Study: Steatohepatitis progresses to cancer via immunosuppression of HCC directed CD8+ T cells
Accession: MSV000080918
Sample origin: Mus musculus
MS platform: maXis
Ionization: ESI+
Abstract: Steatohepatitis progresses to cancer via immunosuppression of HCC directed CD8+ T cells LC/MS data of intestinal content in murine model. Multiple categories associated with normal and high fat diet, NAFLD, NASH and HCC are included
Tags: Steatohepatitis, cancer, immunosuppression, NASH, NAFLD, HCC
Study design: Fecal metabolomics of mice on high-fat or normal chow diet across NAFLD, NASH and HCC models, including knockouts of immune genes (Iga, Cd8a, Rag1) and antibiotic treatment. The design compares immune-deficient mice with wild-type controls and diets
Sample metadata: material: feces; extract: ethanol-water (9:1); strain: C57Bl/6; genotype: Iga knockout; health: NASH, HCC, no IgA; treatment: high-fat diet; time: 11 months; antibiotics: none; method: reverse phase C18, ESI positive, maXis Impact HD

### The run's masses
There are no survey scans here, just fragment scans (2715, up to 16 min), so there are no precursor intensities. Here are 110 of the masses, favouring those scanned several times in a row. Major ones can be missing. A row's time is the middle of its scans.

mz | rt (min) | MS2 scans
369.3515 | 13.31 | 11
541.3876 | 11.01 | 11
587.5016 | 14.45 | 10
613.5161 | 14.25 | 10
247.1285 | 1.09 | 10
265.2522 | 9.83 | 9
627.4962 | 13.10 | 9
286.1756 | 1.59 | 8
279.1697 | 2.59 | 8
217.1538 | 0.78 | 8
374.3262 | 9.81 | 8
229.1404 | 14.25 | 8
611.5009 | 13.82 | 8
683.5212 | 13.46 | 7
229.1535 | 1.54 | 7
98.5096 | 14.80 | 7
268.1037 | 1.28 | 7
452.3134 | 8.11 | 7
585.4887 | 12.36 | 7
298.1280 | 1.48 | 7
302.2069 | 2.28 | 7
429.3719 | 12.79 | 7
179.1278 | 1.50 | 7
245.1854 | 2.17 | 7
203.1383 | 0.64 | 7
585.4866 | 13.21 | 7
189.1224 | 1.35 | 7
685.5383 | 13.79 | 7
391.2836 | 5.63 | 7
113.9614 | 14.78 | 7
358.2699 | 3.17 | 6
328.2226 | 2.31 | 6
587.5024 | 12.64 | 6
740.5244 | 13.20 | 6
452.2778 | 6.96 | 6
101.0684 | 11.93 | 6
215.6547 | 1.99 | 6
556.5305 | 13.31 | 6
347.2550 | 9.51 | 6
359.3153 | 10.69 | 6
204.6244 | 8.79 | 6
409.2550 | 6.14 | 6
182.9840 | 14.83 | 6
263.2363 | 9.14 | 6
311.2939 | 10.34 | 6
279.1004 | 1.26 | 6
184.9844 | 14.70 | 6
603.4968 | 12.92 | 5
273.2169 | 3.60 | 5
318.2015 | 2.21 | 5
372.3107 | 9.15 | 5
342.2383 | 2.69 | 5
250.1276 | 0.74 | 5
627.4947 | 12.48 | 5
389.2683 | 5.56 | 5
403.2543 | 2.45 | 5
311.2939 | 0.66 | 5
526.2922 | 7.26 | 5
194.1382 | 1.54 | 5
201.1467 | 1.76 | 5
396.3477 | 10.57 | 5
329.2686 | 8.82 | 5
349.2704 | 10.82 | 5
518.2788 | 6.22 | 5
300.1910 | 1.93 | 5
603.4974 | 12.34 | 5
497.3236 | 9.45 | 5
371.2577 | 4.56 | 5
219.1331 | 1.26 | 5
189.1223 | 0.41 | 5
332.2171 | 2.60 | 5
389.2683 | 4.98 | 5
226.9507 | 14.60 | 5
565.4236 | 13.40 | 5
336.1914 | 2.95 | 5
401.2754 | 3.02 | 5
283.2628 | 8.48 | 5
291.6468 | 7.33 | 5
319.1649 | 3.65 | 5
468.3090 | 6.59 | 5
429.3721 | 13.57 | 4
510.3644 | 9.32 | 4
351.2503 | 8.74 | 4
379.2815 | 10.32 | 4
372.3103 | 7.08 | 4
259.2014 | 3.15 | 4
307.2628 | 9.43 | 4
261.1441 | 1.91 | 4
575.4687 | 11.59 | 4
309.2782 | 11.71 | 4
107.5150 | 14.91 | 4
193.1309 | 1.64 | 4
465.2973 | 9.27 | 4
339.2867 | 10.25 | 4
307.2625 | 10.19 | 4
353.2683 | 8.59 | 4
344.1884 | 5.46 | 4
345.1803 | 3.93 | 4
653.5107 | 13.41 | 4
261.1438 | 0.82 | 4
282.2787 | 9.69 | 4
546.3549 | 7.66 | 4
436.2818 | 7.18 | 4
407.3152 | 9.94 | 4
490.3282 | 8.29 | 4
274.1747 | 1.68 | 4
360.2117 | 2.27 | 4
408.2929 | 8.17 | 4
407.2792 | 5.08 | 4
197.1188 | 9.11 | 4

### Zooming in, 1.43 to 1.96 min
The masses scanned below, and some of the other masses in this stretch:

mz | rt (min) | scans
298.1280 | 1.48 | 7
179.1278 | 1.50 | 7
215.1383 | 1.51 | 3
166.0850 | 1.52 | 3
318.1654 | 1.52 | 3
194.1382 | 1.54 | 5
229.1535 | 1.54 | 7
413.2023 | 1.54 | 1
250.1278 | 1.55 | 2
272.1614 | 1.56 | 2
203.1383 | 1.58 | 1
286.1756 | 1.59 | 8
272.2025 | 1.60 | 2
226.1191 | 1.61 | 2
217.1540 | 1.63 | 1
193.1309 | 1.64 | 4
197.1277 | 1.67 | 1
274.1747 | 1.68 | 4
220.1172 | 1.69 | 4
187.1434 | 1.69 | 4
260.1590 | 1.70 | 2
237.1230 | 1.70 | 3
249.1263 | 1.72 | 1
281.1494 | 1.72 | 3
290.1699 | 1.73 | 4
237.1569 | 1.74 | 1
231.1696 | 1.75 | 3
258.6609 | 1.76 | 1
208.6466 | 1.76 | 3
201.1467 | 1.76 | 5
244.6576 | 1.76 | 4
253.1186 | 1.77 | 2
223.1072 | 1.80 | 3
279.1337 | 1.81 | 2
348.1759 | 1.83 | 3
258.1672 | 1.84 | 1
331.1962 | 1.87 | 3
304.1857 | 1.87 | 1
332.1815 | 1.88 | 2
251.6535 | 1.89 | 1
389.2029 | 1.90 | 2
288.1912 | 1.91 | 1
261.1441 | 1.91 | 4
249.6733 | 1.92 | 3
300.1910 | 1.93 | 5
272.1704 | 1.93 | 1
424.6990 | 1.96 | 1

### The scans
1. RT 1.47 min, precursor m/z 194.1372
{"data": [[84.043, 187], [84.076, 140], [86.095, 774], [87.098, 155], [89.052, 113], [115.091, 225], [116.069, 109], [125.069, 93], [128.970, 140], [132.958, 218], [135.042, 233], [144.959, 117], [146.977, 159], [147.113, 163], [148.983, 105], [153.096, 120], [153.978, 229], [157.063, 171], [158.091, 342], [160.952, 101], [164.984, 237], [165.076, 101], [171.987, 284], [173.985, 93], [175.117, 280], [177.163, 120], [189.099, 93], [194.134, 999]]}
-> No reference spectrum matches. No formula scored well.

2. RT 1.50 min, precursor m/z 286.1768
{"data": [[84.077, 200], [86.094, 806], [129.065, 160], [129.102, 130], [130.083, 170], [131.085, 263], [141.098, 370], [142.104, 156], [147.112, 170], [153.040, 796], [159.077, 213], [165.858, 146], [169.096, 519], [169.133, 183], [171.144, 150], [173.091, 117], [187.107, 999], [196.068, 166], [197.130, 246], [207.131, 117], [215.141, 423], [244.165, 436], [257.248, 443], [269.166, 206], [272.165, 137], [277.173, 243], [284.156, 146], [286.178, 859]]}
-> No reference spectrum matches. No formula scored well. Precursor loses C2H2O to 244.165. Small ions: 173.091 C7H13N2O3+, 131.085 C10H11+, 129.102 C6H13N2O+, 129.065 C5H9N2O2+.

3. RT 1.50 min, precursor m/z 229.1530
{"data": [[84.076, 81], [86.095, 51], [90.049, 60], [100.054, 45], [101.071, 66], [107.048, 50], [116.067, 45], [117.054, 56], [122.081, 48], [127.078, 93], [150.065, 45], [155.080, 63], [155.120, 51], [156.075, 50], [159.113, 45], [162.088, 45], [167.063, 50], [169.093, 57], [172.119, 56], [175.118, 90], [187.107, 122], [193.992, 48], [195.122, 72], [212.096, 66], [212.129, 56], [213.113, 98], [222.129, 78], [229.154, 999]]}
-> Ion formula probably C11H21N2O3+. A better scan would help confirm this.

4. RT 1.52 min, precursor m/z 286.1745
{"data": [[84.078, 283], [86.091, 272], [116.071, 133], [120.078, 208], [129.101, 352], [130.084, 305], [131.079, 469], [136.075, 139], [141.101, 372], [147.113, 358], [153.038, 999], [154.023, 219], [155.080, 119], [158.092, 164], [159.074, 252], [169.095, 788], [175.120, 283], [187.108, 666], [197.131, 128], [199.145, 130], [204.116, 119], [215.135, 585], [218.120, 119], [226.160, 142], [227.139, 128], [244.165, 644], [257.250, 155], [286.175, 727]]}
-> Ion formula probably C13H24N3O4+. A better scan would help confirm this.

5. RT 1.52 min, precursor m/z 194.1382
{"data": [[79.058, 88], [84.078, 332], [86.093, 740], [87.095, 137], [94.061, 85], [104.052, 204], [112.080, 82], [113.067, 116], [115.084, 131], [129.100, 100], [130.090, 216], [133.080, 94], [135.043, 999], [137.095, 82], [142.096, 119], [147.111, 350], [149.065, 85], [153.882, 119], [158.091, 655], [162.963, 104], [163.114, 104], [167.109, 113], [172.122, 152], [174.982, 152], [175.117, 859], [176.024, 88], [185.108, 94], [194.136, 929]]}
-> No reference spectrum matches. No formula scored well.

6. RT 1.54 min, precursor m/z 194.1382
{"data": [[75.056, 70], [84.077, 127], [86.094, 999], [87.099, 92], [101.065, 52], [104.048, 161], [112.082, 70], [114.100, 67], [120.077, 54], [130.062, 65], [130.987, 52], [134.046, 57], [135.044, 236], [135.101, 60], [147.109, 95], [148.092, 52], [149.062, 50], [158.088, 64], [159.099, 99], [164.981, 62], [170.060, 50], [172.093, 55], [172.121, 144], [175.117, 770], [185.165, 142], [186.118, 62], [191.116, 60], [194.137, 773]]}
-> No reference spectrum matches. No formula scored well. Small ions: 135.101 C6H15O3+.

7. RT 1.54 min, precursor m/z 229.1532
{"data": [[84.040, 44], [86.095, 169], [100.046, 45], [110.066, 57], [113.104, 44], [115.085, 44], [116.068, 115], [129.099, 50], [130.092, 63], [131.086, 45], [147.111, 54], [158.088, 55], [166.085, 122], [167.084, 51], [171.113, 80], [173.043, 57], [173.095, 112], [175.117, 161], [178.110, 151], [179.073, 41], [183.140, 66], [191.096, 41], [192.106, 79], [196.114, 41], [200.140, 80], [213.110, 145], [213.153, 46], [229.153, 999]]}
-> Ion formula probably C11H21N2O3+. A better scan would help confirm this.

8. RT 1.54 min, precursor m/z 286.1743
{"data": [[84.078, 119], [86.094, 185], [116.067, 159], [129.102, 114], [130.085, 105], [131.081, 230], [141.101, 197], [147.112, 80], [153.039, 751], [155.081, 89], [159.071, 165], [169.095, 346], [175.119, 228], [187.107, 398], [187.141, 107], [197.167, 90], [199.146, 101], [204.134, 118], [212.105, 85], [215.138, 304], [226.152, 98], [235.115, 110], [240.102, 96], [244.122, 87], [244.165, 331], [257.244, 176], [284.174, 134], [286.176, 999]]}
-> Ion formula probably C13H24N3O4+. A better scan would help confirm this.

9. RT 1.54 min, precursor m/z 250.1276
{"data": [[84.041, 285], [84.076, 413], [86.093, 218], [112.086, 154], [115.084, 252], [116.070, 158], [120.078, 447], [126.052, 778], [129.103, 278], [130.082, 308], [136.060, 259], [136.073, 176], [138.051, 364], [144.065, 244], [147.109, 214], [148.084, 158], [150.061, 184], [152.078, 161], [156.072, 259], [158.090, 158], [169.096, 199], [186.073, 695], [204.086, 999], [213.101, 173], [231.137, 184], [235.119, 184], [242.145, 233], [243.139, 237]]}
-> Ion formula C10H20NO6+; adduct and structure open. A better scan would help confirm this.

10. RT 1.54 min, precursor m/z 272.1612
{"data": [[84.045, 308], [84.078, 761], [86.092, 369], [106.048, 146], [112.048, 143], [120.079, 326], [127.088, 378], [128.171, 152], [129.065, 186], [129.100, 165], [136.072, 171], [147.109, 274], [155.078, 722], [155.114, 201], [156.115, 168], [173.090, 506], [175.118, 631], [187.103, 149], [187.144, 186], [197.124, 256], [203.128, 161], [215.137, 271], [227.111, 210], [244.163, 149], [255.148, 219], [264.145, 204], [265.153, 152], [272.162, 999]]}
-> Ion formula probably C12H22N3O4+. A better scan would help confirm this.

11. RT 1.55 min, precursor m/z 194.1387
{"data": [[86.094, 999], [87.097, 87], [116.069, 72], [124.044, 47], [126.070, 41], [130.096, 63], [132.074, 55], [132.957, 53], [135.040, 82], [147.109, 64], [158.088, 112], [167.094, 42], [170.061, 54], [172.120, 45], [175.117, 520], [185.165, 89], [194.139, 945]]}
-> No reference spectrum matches. No formula scored well.

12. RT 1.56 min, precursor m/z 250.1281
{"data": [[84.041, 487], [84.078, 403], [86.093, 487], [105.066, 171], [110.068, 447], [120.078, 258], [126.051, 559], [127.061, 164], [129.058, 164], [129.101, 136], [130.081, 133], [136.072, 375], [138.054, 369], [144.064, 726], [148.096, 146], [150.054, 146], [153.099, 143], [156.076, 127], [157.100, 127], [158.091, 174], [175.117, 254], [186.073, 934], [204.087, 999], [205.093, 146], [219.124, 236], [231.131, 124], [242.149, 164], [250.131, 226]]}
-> Ion formula probably C10H20NO6+. A better scan would help confirm this.

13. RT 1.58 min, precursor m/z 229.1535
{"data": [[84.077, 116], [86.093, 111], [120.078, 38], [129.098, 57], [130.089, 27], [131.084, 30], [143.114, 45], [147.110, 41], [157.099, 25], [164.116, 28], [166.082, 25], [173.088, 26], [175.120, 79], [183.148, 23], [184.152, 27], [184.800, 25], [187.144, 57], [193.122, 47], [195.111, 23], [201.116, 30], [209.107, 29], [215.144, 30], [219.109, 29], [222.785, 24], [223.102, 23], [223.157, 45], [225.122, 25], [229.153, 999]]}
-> Ion formula probably C11H21N2O3+. A better scan would help confirm this.

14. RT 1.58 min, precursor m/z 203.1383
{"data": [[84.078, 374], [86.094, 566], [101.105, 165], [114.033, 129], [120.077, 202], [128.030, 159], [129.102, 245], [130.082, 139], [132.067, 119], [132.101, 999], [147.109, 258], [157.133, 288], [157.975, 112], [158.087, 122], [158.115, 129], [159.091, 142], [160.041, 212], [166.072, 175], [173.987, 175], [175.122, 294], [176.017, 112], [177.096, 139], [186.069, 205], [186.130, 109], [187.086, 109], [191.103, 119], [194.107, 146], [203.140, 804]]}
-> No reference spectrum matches. No formula scored well. Precursor loses CH3NO to 158.115, CH2O2 to 157.133. Small ions: 157.133 C8H17N2O+, 129.102 C6H13N2O+.

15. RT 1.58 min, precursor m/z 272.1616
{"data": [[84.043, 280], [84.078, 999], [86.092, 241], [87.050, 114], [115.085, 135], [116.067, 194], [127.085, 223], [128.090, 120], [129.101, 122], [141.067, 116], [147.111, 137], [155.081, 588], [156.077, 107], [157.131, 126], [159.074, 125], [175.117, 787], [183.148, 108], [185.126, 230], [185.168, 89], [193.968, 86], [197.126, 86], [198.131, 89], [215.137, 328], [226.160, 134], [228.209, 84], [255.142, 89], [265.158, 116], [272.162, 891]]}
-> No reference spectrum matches. No formula scored well.

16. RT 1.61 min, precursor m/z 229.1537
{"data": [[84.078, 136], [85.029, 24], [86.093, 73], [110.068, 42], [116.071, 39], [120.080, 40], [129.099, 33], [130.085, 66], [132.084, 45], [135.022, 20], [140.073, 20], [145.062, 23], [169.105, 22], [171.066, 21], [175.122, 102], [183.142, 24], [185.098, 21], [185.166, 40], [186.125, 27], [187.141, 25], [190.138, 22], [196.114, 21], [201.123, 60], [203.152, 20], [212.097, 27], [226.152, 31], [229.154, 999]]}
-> Ion formula C11H21N2O3+; adduct and structure open. A better scan would help confirm this.

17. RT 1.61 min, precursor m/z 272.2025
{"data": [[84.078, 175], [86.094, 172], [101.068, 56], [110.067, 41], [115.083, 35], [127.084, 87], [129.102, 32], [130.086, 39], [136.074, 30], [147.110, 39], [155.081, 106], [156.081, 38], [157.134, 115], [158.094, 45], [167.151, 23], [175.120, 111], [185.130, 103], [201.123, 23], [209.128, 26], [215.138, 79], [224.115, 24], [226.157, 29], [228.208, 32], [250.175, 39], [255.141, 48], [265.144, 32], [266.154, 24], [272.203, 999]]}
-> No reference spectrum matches. No formula scored well.

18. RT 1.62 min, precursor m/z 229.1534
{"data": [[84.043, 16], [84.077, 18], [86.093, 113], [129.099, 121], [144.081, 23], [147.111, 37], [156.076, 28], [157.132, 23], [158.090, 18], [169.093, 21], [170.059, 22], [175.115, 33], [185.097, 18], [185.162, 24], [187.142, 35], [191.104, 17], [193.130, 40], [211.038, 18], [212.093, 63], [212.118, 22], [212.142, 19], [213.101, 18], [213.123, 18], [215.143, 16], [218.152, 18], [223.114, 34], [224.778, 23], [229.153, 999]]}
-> Ion formula C11H21N2O3+; adduct and structure open. A better scan would help confirm this.

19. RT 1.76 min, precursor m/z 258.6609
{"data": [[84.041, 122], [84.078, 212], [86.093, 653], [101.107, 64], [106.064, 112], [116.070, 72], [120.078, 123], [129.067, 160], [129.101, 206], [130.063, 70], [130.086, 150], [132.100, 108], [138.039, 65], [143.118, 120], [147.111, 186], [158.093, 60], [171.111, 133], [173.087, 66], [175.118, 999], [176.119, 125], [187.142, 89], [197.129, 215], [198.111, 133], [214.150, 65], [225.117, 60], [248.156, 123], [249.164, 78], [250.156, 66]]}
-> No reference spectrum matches. No formula scored well.

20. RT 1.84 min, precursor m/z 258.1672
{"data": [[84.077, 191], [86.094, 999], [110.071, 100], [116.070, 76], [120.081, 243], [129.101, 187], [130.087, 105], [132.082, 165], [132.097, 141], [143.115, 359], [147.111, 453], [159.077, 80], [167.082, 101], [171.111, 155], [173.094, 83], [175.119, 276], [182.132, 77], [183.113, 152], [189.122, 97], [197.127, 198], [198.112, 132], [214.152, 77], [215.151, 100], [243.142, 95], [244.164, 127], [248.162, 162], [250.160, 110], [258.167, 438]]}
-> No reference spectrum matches. No formula scored well. Small ions: 116.070 C5H10NO2+.

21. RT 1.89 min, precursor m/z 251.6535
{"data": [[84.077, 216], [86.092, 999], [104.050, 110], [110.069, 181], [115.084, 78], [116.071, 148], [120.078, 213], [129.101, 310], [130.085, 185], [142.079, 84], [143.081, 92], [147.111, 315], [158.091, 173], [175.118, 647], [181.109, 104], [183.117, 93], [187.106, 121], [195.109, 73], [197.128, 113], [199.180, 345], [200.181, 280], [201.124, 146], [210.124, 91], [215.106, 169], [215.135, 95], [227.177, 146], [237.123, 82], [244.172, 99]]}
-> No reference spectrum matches. No formula scored well.

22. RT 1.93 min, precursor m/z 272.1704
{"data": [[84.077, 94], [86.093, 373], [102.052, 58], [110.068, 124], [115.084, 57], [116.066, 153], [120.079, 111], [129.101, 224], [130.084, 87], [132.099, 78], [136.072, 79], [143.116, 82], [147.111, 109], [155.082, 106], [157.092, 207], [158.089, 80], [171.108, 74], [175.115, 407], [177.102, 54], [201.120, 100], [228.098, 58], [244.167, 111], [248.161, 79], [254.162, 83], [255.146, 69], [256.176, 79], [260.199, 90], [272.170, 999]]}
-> Ion formula probably C11H22N5O3+. A better scan would help confirm this.

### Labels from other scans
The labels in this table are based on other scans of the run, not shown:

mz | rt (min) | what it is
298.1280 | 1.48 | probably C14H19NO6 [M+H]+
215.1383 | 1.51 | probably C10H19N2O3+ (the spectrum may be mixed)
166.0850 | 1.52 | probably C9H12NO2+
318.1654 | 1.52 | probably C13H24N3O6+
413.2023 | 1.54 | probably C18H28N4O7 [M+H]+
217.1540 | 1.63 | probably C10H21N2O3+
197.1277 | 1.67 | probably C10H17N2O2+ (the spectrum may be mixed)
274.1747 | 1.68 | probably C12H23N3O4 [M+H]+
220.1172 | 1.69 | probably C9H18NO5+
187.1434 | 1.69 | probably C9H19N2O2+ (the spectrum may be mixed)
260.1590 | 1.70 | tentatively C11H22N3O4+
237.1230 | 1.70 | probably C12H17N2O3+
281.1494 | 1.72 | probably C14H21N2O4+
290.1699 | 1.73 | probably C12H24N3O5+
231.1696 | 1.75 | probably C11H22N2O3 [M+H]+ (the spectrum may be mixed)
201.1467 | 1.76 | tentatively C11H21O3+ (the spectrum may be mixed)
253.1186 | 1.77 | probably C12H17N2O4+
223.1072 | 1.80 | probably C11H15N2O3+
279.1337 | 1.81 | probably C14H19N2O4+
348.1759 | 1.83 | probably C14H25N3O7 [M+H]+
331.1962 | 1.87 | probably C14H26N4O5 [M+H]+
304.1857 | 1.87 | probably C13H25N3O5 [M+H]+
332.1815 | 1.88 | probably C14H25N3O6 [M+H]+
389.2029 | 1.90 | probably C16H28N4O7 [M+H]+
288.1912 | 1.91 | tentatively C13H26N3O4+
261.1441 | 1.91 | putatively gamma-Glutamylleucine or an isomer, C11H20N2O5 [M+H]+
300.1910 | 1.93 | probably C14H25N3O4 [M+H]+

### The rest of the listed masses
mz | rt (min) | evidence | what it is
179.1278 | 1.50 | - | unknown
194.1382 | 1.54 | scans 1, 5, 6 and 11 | unknown
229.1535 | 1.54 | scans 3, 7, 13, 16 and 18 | tentatively C11H21N2O3+
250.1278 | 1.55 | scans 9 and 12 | probably C10H20NO6+
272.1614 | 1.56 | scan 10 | tentatively C12H22N3O4+
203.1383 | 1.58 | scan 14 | unknown
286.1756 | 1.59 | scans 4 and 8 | tentatively C13H24N3O4+
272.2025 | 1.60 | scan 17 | unknown
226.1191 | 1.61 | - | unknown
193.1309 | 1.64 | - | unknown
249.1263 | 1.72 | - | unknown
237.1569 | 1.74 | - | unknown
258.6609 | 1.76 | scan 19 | unknown
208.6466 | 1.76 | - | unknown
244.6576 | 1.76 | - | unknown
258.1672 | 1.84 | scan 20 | unknown
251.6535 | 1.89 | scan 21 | unknown
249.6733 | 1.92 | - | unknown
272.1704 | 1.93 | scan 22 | tentatively C11H22N5O3+
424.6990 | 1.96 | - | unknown